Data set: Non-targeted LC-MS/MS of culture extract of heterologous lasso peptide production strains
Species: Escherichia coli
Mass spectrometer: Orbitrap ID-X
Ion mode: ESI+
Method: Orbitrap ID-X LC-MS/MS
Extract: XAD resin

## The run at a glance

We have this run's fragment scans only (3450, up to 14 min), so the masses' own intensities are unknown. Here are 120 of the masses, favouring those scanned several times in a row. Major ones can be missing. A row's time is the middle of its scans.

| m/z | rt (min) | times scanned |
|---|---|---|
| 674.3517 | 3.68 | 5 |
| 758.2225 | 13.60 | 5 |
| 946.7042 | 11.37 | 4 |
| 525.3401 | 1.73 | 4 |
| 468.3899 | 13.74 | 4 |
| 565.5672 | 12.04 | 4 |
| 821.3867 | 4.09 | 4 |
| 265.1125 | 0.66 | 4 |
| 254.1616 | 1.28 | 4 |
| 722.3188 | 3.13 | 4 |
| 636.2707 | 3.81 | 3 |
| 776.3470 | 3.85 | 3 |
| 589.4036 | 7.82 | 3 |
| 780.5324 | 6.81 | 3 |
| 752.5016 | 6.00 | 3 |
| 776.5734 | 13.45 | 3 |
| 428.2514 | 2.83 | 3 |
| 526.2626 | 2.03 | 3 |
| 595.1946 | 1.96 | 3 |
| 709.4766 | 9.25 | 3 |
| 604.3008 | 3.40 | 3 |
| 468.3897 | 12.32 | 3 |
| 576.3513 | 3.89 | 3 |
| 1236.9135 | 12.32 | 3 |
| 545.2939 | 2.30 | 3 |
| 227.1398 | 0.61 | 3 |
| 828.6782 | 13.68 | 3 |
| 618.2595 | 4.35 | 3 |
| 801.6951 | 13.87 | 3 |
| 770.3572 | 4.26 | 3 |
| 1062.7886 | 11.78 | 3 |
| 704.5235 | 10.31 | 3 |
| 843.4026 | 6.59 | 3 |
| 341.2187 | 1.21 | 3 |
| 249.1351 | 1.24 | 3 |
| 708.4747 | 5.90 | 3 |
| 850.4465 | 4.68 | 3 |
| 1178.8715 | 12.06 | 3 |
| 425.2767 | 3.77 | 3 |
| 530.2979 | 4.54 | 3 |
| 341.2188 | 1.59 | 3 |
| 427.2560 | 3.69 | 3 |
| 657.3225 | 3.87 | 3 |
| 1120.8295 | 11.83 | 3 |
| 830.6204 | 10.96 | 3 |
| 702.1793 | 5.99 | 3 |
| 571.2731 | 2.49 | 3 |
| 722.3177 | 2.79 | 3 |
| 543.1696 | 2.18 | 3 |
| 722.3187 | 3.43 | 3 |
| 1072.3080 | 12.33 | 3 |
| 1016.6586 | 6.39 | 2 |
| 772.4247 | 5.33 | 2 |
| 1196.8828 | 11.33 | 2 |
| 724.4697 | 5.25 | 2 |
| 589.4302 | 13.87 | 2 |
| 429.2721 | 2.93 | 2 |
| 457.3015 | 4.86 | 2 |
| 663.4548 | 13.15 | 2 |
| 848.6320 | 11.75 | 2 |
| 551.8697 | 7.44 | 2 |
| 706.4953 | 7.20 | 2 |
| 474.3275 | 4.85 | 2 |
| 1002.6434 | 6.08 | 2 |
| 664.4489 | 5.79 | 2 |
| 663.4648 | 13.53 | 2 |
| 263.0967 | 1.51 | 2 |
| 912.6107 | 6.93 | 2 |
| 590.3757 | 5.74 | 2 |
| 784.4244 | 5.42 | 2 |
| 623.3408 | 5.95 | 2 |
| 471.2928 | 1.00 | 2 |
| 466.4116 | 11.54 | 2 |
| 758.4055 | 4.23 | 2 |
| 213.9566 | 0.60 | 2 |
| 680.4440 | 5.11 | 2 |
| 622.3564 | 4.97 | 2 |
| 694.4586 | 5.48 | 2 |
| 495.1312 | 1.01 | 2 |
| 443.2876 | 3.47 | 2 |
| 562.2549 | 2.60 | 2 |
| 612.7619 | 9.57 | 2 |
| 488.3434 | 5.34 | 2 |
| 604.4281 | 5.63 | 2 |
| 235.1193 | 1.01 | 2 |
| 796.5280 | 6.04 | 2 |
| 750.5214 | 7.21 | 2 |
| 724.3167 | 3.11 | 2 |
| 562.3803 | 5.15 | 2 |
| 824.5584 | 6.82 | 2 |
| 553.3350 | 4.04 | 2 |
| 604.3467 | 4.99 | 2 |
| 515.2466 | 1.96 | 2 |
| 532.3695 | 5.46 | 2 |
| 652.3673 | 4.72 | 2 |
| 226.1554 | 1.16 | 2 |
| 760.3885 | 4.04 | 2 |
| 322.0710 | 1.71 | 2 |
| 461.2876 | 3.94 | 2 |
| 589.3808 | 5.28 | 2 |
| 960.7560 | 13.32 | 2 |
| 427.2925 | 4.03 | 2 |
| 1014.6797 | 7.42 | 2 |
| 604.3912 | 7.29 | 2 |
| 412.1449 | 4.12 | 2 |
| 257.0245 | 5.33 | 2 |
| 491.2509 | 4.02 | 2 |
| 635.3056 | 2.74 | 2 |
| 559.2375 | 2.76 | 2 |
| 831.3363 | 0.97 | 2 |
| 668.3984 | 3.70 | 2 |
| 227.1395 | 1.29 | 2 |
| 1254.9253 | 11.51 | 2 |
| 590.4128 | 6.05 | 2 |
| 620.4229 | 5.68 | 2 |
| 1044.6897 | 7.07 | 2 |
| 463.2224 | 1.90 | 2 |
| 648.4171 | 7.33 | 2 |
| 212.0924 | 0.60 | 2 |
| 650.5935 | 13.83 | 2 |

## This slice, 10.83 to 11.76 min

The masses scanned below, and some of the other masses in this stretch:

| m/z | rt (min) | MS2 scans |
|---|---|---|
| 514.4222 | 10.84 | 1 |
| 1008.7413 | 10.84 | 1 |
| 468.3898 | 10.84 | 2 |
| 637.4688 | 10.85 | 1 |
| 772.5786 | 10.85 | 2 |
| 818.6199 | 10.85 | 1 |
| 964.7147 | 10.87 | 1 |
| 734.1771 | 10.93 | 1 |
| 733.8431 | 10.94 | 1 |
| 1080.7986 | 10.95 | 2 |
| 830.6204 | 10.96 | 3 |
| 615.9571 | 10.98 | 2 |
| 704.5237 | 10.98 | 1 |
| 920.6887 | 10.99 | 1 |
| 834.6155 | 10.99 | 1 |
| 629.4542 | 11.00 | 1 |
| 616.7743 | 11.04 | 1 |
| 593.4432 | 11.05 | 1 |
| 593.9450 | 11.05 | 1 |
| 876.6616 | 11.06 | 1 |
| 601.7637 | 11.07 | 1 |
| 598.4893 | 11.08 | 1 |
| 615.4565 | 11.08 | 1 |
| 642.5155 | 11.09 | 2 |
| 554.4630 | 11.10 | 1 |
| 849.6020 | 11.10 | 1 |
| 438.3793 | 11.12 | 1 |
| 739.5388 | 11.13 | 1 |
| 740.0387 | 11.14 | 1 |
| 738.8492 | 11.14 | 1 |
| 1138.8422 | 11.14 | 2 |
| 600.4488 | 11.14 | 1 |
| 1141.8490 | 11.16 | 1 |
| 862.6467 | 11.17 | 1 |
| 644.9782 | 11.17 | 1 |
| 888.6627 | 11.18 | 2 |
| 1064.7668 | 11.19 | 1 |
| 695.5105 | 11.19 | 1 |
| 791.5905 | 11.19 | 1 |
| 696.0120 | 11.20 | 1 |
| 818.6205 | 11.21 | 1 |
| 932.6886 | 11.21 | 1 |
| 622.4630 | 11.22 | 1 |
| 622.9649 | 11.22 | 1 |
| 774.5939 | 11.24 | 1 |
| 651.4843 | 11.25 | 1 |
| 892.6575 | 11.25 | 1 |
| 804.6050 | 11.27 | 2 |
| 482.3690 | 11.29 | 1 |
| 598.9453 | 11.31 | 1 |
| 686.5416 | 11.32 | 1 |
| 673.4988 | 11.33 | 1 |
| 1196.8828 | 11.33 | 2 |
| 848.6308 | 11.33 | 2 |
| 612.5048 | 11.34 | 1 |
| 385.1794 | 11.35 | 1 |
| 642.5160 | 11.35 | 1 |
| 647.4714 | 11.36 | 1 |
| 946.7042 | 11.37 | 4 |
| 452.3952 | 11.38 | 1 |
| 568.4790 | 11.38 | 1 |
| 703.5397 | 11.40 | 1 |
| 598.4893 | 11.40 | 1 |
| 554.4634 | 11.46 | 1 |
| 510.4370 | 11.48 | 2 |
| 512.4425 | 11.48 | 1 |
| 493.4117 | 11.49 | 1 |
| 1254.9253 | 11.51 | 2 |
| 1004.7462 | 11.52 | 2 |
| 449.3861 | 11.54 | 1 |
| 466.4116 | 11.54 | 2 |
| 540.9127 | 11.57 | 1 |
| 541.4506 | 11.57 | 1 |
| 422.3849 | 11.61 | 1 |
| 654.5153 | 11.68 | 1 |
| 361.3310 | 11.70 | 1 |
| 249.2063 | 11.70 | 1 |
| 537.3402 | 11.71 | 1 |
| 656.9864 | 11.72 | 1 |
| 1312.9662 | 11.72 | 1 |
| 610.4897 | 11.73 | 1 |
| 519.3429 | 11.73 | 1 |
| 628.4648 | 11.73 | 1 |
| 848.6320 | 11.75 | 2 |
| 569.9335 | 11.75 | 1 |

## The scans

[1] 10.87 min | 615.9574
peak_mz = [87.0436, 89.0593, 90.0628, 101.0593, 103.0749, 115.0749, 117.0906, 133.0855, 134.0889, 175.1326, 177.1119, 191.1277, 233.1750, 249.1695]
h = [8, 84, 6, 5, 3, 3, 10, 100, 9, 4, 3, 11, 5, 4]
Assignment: Fragments with one fitting formula: 89.0593 C4H9O2+, 87.0436 C4H7O2+.

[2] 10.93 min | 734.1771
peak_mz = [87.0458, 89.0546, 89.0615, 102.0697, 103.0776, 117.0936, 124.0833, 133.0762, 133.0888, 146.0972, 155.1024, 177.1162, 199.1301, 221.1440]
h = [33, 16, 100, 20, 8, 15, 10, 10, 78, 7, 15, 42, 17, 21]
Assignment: Fragments with one fitting formula: 146.0972 C10H12N+.

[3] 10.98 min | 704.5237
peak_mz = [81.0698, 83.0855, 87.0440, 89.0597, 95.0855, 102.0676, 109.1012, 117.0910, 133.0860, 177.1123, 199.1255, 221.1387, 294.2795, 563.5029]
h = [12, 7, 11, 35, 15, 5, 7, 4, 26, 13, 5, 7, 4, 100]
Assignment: Level 3: PE 33:1 | C38H74NO8P | [M+H]+.
Fragment ions: m/z 81.0698 C6H9+; m/z 83.0855 C6H11+; m/z 87.0440 C4H7O2+; m/z 95.0855 C7H11+; m/z 109.1012 C8H13+; m/z 117.0910 C6H13O2+; m/z 294.2795 C19H36NO+; m/z 563.5029 C36H67O4+ (C2H8NO4P lost)

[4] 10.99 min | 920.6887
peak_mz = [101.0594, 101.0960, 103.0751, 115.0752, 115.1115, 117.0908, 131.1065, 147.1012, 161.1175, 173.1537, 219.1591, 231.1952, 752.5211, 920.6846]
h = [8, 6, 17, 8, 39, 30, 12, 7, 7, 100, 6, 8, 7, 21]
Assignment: Fragments with one fitting formula: 173.1537 C10H21O2+, 161.1175 C8H17O3+, 101.0960 C6H13O+.

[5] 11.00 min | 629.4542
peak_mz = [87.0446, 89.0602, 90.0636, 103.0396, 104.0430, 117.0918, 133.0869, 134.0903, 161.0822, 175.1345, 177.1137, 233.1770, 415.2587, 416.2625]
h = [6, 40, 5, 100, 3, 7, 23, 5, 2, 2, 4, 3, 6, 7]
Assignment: Fragments with one fitting formula: 103.0396 C4H7O3+, 89.0602 C4H9O2+, 87.0446 C4H7O2+.

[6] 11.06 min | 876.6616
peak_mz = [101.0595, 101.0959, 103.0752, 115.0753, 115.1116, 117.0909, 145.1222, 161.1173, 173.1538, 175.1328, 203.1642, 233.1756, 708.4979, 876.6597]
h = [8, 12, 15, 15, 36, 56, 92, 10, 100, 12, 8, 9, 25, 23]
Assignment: Fragments with one fitting formula: 173.1538 C10H21O2+, 161.1173 C8H17O3+, 145.1222 C8H17O2+, 117.0909 C6H13O2+, 115.1116 C7H15O+, 115.0753 C6H11O2+, 103.0752 C5H11O2+.

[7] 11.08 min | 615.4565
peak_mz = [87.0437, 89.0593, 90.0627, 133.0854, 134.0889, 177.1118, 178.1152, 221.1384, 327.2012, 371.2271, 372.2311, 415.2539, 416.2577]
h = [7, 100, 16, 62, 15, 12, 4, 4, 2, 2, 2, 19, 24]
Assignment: Fragments with one fitting formula: 89.0593 C4H9O2+, 87.0437 C4H7O2+.

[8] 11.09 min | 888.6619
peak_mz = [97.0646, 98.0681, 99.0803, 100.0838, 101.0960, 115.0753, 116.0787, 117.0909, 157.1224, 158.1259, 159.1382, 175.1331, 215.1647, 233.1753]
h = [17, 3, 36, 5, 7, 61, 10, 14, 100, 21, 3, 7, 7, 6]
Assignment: Fragments with one fitting formula: 157.1224 C9H17O2+, 117.0909 C6H13O2+, 115.0753 C6H11O2+, 101.0960 C6H13O+, 99.0803 C6H11O+, 97.0646 C6H9O+.

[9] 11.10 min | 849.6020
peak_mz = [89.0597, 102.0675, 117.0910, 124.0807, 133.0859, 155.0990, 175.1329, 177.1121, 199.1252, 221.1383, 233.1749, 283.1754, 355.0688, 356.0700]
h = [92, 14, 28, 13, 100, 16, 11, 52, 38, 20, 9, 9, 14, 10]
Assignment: Fragments with one fitting formula: 117.0910 C6H13O2+, 89.0597 C4H9O2+.

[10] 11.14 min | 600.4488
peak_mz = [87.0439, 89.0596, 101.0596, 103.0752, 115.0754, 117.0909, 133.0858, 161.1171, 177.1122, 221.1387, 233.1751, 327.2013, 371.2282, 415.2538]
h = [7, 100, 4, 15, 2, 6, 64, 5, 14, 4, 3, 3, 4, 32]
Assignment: Fragments with one fitting formula: 117.0909 C6H13O2+, 103.0752 C5H11O2+, 89.0596 C4H9O2+, 87.0439 C4H7O2+.

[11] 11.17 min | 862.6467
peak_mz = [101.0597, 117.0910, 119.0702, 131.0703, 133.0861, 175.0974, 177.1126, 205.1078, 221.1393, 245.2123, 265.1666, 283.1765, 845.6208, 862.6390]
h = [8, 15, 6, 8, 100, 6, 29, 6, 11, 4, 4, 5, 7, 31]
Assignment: Likely formula C43H88O15 ([M+NH4]+, ion C43H92NO15+). Class: Organooxygen compounds.
Ranked candidates for C43H88O15 [M+NH4]+: CCCCCCCCCCCCCCCOCCOCCOCCOCCOCCOCCOCCOCCOCCOCCOCCOCCOCCOCCO 0.52; not listed 0.48
Fragment ions: m/z 101.0597 C5H9O2+; m/z 117.0910 C6H13O2+; m/z 119.0702 C5H11O3+; m/z 131.0703 C6H11O3+; m/z 175.0974 C8H15O4+; m/z 177.1126 C8H17O4+; m/z 205.1078 C9H17O5+; m/z 221.1393 C10H21O5+; m/z 245.2123 C14H29O3+; m/z 283.1765 C12H27O7+; m/z 845.6208 C43H89O15+ (NH3 lost); m/z 862.6390 C43H92NO15+ precursor

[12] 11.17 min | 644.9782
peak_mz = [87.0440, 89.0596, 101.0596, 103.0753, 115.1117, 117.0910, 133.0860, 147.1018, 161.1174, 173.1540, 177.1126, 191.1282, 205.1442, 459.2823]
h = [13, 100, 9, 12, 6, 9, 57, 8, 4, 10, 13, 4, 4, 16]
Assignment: Fragments with one fitting formula: 173.1540 C10H21O2+, 147.1018 C7H15O3+, 117.0910 C6H13O2+, 115.1117 C7H15O+, 103.0753 C5H11O2+, 101.0596 C5H9O2+, 89.0596 C4H9O2+, 87.0440 C4H7O2+.

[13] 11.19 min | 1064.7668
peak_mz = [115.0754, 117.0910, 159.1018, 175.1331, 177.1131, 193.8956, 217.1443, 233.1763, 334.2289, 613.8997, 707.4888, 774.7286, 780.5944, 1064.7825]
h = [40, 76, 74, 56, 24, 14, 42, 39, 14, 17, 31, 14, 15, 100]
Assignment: Fragments with one fitting formula: 159.1018 C8H15O3+, 117.0910 C6H13O2+, 115.0754 C6H11O2+.

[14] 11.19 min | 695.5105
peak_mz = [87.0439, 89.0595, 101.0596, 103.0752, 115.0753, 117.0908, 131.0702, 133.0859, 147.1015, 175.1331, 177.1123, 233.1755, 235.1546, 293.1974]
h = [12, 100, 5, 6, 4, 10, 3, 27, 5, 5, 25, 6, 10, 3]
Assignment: Tentative formulas, best first: C40H71O9+ 0.83. Top candidate: [M+H]+ of C40H70O9. If C40H71O9+: assigned ions: 235.1546 C11H23O5+, 233.1755 C12H25O4+, 175.1331 C9H19O3+, 147.1015 C7H15O3+, 117.0908 C6H13O2+, 103.0752 C5H11O2+, 101.0596 C5H9O2+, 87.0439 C4H7O2+.

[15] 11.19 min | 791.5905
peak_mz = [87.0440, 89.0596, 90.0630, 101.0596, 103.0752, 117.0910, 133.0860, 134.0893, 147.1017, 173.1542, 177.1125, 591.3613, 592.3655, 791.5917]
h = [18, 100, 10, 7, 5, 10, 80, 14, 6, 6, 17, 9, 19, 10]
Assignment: Ion formula probably C39H84NO14+. The selected precursor is its M+1 isotope peak.

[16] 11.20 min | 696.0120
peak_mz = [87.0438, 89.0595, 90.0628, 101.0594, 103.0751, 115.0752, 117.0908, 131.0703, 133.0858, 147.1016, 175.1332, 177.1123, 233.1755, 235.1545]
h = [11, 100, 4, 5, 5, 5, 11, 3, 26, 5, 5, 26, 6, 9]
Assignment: Fragments with one fitting formula: 147.1016 C7H15O3+, 89.0595 C4H9O2+, 87.0438 C4H7O2+.

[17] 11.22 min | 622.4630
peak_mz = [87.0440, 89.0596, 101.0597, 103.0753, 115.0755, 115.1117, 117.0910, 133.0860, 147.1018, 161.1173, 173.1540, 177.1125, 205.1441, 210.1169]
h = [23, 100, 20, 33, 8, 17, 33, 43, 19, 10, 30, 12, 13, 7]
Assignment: Fragments with one fitting formula: 173.1540 C10H21O2+, 161.1173 C8H17O3+, 147.1018 C7H15O3+, 117.0910 C6H13O2+, 115.1117 C7H15O+, 115.0755 C6H11O2+, 103.0753 C5H11O2+, 101.0597 C5H9O2+, 89.0596 C4H9O2+, 87.0440 C4H7O2+.

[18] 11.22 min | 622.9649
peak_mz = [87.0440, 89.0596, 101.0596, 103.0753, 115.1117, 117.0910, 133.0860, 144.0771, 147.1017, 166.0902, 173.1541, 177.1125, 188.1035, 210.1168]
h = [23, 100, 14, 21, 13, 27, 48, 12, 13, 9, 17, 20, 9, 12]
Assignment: Fragments with one fitting formula: 173.1541 C10H21O2+, 147.1017 C7H15O3+, 117.0910 C6H13O2+, 115.1117 C7H15O+, 103.0753 C5H11O2+, 101.0596 C5H9O2+, 89.0596 C4H9O2+, 87.0440 C4H7O2+.

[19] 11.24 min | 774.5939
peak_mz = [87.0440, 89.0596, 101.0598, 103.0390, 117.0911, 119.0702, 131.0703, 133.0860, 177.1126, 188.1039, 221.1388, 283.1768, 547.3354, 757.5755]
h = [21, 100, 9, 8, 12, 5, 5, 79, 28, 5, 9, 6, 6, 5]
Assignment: Likely formula C39H80O13 ([M+NH4]+, ion C39H84NO13+). Class: Organooxygen compounds.
Ranked candidates for C39H80O13 [M+NH4]+: CCCCCCCCCCCCCCCOCCOCCOCCOCCOCCOCCOCCOCCOCCOCCOCCOCCO 0.49; not listed 0.51
Fragment ions: m/z 87.0440 C4H7O2+; m/z 89.0596 C4H9O2+; m/z 101.0598 C5H9O2+; m/z 103.0390 C4H7O3+; m/z 117.0911 C6H13O2+; m/z 119.0702 C5H11O3+; m/z 131.0703 C6H11O3+; m/z 177.1126 C8H17O4+; m/z 221.1388 C10H21O5+

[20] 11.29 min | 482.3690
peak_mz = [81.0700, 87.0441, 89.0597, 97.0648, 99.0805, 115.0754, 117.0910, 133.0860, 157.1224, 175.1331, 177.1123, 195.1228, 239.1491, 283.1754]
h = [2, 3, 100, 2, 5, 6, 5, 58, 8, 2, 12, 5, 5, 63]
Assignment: Likely formula C24H48O8 ([M+NH4]+, ion C24H52NO8+).
Fragment ions: m/z 89.0597 C4H9O2+; m/z 99.0805 C6H11O+; m/z 115.0754 C6H11O2+; m/z 117.0910 C6H13O2+; m/z 157.1224 C9H17O2+; m/z 177.1123 C8H17O4+; m/z 195.1228 C8H19O5+; m/z 239.1491 C10H23O6+; m/z 283.1754 C12H27O7+ (C12H25NO lost)

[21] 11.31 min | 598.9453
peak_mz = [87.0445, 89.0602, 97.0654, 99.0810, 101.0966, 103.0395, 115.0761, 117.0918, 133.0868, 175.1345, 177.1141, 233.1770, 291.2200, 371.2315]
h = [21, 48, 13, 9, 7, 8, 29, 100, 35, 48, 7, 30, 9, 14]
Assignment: Fragments with one fitting formula: 117.0918 C6H13O2+, 115.0761 C6H11O2+, 103.0395 C4H7O3+, 101.0966 C6H13O+, 99.0810 C6H11O+, 97.0654 C6H9O+, 89.0602 C4H9O2+, 87.0445 C4H7O2+.

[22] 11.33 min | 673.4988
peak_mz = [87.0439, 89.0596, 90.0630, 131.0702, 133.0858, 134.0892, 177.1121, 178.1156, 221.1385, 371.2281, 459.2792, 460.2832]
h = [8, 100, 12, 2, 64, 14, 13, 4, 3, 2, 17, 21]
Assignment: Fragments with one fitting formula: 89.0596 C4H9O2+, 87.0439 C4H7O2+.

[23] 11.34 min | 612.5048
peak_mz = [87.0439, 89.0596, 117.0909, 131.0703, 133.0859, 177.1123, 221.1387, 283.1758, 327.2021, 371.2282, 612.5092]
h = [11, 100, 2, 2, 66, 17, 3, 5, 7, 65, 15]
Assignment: Likely formula C32H66O9 ([M+NH4]+, ion C32H70NO9+).
Ranked candidates for C32H66O9 [M+NH4]+: CCCCCCCCCCCCCCCCOCCOCCOCCOCCOCCOCCOCCOCCO 0.49; CCCCCCCCCCCCCCC(C)OCCOCCOCCOCCOCCOCCOCCOCCO (in silico) 0.03; not listed 0.48
Fragment ions: m/z 87.0439 C4H7O2+; m/z 283.1758 C12H27O7+; m/z 327.2021 C14H31O8+; m/z 371.2282 C16H35O9+; m/z 612.5092 C32H70NO9+ precursor

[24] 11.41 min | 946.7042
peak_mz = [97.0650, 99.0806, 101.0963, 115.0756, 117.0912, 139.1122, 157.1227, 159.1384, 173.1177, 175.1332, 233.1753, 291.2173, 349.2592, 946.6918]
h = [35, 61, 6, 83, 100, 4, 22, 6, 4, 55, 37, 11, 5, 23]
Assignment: Ion formula probably C48H100NO16+.
Fragment ions: m/z 97.0650 C6H9O+; m/z 99.0806 C6H11O+; m/z 101.0963 C6H13O+; m/z 115.0756 C6H11O2+; m/z 117.0912 C6H13O2+; m/z 157.1227 C9H17O2+; m/z 159.1384 C9H19O2+; m/z 175.1332 C9H19O3+; m/z 233.1753 C12H25O4+; m/z 291.2173 C15H31O5+; m/z 349.2592 C18H37O6+

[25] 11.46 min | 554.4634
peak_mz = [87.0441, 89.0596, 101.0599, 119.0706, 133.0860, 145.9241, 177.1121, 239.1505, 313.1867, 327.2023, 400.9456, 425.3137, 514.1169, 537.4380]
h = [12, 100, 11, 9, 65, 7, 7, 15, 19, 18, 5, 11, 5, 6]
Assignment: Likely formula C29H60O8 ([M+NH4]+, ion C29H64NO8+). Class: Glycerolipids.
Fragment ions: m/z 87.0441 C4H7O2+; m/z 101.0599 C5H9O2+; m/z 119.0706 C5H11O3+; m/z 313.1867 C13H29O8+; m/z 327.2023 C14H31O8+; m/z 537.4380 C29H61O8+ (NH3 lost)

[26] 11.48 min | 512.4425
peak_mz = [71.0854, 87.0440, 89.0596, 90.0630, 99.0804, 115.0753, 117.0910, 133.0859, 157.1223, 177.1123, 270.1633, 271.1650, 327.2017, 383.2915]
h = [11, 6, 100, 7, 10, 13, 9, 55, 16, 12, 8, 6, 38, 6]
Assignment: Fragments with one fitting formula: 157.1223 C9H17O2+, 117.0910 C6H13O2+, 115.0753 C6H11O2+, 99.0804 C6H11O+, 89.0596 C4H9O2+, 87.0440 C4H7O2+, 71.0854 C5H11+.

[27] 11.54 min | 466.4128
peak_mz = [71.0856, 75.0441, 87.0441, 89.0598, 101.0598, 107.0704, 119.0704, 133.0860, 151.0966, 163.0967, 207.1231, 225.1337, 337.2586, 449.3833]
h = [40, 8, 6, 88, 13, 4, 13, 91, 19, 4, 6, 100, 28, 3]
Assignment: Likely formula C25H52O6 ([M+NH4]+, ion C25H56NO6+).
Fragment ions: m/z 71.0856 C5H11+; m/z 75.0441 C3H7O2+; m/z 87.0441 C4H7O2+; m/z 101.0598 C5H9O2+; m/z 119.0704 C5H11O3+; m/z 151.0966 C6H15O4+; m/z 207.1231 C9H19O5+; m/z 225.1337 C9H21O6+; m/z 337.2586 C17H37O6+ (C8H19N lost)

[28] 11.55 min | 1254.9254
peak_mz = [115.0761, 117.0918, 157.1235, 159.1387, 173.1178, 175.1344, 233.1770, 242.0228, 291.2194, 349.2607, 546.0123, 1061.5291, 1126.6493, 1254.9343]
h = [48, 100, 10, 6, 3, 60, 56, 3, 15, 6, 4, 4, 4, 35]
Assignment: Composition C63H132NO22+; not identified further.
Fragment ions: m/z 115.0761 C6H11O2+; m/z 117.0918 C6H13O2+; m/z 159.1387 C9H19O2+; m/z 233.1770 C15H23NO+•; m/z 291.2194 C18H29NO2+•; m/z 1254.9343 C63H132NO22+ precursor

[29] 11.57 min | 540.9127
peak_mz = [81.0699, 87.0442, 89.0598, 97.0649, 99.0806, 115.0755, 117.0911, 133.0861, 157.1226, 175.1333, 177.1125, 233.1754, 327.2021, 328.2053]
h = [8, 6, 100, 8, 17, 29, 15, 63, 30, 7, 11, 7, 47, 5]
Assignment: Fragments with one fitting formula: 157.1226 C9H17O2+, 117.0911 C6H13O2+, 115.0755 C6H11O2+, 99.0806 C6H11O+, 97.0649 C6H9O+, 89.0598 C4H9O2+, 87.0442 C4H7O2+, 81.0699 C6H9+.

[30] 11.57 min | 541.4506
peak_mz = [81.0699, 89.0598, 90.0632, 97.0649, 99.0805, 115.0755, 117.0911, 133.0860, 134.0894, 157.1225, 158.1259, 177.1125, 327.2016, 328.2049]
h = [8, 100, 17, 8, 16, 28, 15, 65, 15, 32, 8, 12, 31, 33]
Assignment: [M+NH4]+ of C28H58O8; a weak lead is CCCCCCCCCCCCCCOCCOCCOCCOCCOCCOCCOCCO or something close to it. Class: Organooxygen compounds. The selected precursor is its M+1 isotope peak.

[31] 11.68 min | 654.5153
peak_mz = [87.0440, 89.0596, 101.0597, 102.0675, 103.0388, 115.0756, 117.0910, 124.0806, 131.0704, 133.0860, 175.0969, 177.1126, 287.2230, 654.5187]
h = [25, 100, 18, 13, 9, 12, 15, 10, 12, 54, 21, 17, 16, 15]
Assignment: Likely formula C34H68O10 ([M+NH4]+, ion C34H72NO10+).
Fragment ions: m/z 87.0440 C4H7O2+; m/z 101.0597 C5H9O2+; m/z 103.0388 C4H7O3+; m/z 115.0756 C6H11O2+; m/z 117.0910 C6H13O2+; m/z 131.0704 C6H11O3+; m/z 175.0969 C8H15O4+; m/z 287.2230 C16H31O4+; m/z 654.5187 C34H72NO10+ precursor

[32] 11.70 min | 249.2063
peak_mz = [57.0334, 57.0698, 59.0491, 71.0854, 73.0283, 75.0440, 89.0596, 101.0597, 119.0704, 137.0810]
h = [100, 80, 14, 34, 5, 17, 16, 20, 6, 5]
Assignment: Likely formula C13H28O4 ([M+H]+, ion C13H29O4+). Class: Glycerolipids.
Ranked candidates for C13H28O4 [M+H]+: 3-(2-octoxyethoxy)propane-1,2-diol, CCCCCCCCOCCOCC(O)CO 0.18; CCCCCCCCOCC(O)COCCO (in silico) 0.09; not listed 0.73
Fragment ions: m/z 57.0334 C3H5O+; m/z 57.0698 C4H9+ (C9H20O4 lost); m/z 59.0491 C3H7O+ (C10H22O3 lost); m/z 71.0854 C5H11+ (C8H18O4 lost); m/z 73.0283 C3H5O2+; m/z 75.0440 C3H7O2+ (C10H22O2 lost); m/z 89.0596 C4H9O2+ (C9H20O2 lost); m/z 101.0597 C5H9O2+; m/z 119.0704 C5H11O3+ (C8H18O lost); m/z 137.0810 C5H13O4+ (C8H16 lost)

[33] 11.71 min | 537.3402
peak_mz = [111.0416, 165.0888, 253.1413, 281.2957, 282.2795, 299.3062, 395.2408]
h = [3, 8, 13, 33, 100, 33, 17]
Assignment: No confident match or formula.

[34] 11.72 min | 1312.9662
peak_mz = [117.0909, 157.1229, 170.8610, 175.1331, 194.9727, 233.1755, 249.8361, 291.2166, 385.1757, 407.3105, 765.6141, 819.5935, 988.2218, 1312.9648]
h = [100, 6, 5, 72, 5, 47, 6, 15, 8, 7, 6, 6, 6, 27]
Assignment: Ion formula probably C66H138NO23+.
Ranked candidates for C66H134O23 [M+NH4]+: CC(O)COC(C)COC(C)COC(C)COC(C)COC(C)COC(C)COC(C)COC(C)COC(C)COC(C)COC(C)COC(C)COC(C)COC(C)COC(C)COC(C)COC(C)COC(C)COC(C)COC(C)COC(C)CO 0.28; not listed 0.72
Fragment ions: m/z 117.0909 C6H13O2+; m/z 157.1229 C9H17O2+; m/z 175.1331 C9H19O3+; m/z 233.1755 C12H25O4+; m/z 291.2166 C15H31O5+; m/z 1312.9648 C66H138NO23+ precursor

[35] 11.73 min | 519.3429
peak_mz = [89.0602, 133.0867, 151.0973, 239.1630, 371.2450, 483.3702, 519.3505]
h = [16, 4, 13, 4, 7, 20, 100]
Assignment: Fragments with one fitting formula: 89.0602 C4H9O2+.

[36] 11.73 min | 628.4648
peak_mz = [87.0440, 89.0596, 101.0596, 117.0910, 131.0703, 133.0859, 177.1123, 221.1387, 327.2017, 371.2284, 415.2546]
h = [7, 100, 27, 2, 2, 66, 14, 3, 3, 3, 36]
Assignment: Likely formula C31H62O11 ([M+NH4]+, ion C31H66NO11+).
Fragment ions: m/z 87.0440 C4H7O2+; m/z 89.0596 C4H9O2+; m/z 101.0596 C5H9O2+; m/z 177.1123 C8H17O4+; m/z 415.2546 C18H39O10+

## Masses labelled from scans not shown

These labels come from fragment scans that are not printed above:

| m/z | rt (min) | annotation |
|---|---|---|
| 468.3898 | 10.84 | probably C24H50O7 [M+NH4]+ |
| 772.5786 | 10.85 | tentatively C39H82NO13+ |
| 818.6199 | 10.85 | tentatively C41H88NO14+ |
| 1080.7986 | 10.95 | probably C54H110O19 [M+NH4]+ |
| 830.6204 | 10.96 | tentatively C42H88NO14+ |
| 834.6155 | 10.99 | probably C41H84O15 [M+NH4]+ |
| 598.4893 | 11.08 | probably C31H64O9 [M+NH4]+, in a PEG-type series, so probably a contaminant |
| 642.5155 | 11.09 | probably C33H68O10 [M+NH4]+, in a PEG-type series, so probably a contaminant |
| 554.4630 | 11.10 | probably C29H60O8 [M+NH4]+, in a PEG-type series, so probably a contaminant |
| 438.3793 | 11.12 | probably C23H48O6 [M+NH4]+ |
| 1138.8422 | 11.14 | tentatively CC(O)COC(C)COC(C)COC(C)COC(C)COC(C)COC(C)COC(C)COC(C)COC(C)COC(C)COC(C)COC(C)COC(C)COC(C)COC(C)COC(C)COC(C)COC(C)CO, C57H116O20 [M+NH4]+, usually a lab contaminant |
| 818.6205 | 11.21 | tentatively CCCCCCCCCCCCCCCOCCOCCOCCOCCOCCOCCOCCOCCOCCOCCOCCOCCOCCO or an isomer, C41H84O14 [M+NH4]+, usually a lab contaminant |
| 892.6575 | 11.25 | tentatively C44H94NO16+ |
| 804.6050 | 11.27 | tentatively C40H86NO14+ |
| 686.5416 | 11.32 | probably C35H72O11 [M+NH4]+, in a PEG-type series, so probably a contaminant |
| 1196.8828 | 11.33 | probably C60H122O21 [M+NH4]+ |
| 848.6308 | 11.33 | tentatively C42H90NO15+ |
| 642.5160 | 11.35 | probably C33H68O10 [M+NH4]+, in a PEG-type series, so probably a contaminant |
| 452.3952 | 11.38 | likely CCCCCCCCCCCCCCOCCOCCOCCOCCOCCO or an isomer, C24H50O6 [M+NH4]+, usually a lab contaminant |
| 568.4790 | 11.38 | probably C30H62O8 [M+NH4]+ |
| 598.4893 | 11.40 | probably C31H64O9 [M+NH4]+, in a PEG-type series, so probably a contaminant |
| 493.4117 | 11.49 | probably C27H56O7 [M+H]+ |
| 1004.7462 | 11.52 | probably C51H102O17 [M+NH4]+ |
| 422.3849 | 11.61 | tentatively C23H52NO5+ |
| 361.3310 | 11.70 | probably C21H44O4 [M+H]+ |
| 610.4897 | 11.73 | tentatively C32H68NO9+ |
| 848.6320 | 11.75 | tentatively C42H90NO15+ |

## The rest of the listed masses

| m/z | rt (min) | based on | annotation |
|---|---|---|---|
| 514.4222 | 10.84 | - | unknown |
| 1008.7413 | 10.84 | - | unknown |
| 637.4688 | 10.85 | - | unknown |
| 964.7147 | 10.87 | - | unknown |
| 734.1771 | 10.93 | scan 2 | unknown |
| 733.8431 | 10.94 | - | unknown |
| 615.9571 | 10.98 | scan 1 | unknown |
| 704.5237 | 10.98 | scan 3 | PE 33:1, C38H74NO8P [M+H]+ |
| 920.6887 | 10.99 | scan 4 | unknown |
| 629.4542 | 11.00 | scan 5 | unknown |
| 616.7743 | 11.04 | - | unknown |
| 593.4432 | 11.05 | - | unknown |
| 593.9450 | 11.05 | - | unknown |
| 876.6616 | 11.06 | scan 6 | unknown |
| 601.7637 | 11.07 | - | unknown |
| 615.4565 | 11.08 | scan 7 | unknown |
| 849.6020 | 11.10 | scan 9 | unknown |
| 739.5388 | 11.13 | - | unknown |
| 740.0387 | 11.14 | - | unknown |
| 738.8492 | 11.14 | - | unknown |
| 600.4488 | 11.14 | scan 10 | unknown |
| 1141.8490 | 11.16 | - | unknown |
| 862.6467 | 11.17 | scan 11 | probably C43H88O15 [M+NH4]+ |
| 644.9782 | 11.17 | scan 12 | unknown |
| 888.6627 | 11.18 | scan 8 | unknown |
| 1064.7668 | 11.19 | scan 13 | unknown |
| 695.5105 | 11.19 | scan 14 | unknown |
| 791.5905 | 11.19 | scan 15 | perhaps an isotope peak of C39H84NO14+ |
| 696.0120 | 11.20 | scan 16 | unknown |
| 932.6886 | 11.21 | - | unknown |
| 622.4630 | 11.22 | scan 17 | unknown |
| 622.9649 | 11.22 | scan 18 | unknown |
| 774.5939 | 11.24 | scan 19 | probably C39H80O13 [M+NH4]+ |
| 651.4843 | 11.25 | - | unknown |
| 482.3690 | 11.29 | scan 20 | probably C24H48O8 [M+NH4]+ |
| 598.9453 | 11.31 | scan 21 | unknown |
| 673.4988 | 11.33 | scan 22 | unknown |
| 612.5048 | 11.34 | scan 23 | probably C32H66O9 [M+NH4]+ |
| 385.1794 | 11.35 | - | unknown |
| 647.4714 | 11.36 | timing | probably [M+Na]+ of the molecule that gives 642.5160 (C33H68O10), in a PEG-type series, so probably a contaminant |
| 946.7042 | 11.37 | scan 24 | tentatively C48H100NO16+ |
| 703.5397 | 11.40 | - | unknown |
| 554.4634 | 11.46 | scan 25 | probably C29H60O8 [M+NH4]+, in a PEG-type series, so probably a contaminant |
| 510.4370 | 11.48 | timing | probably [M+NH4]+ of the molecule that gives 493.4117 (C27H56O7) |
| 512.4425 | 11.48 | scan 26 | unknown |
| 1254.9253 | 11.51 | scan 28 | C63H132NO22+ |
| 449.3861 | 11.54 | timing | probably [M+H]+ of the molecule that gives 466.4116 (C25H52O6), in a PEG-type series, so probably a contaminant |
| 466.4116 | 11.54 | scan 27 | probably C25H52O6 [M+NH4]+, in a PEG-type series, so probably a contaminant |
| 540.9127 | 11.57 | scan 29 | unknown |
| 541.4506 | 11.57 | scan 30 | perhaps an isotope peak of C28H62NO8+ |
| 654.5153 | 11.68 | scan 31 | probably C34H68O10 [M+NH4]+ |
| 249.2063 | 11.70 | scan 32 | probably C13H28O4 [M+H]+ |
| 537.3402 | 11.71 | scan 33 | unknown |
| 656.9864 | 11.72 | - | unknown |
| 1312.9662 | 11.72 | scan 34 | tentatively C66H138NO23+ |
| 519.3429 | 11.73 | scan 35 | unknown |
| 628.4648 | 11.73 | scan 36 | probably C31H62O11 [M+NH4]+ |
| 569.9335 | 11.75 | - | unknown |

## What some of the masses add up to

- At 11.35 min, 2 masses probably come from one molecule, C33H68O10, in a PEG-type series, so probably a contaminant: 642.5160 [M+NH4]+ and 647.4714 [M+Na]+.
- At 11.49 min, 2 masses probably come from one molecule, C27H56O7: 493.4117 [M+H]+ and 510.4370 [M+NH4]+.
- At 11.54 min, 2 masses probably come from one molecule, C25H52O6, in a PEG-type series, so probably a contaminant: 466.4116 [M+NH4]+ and 449.3861 [M+H]+.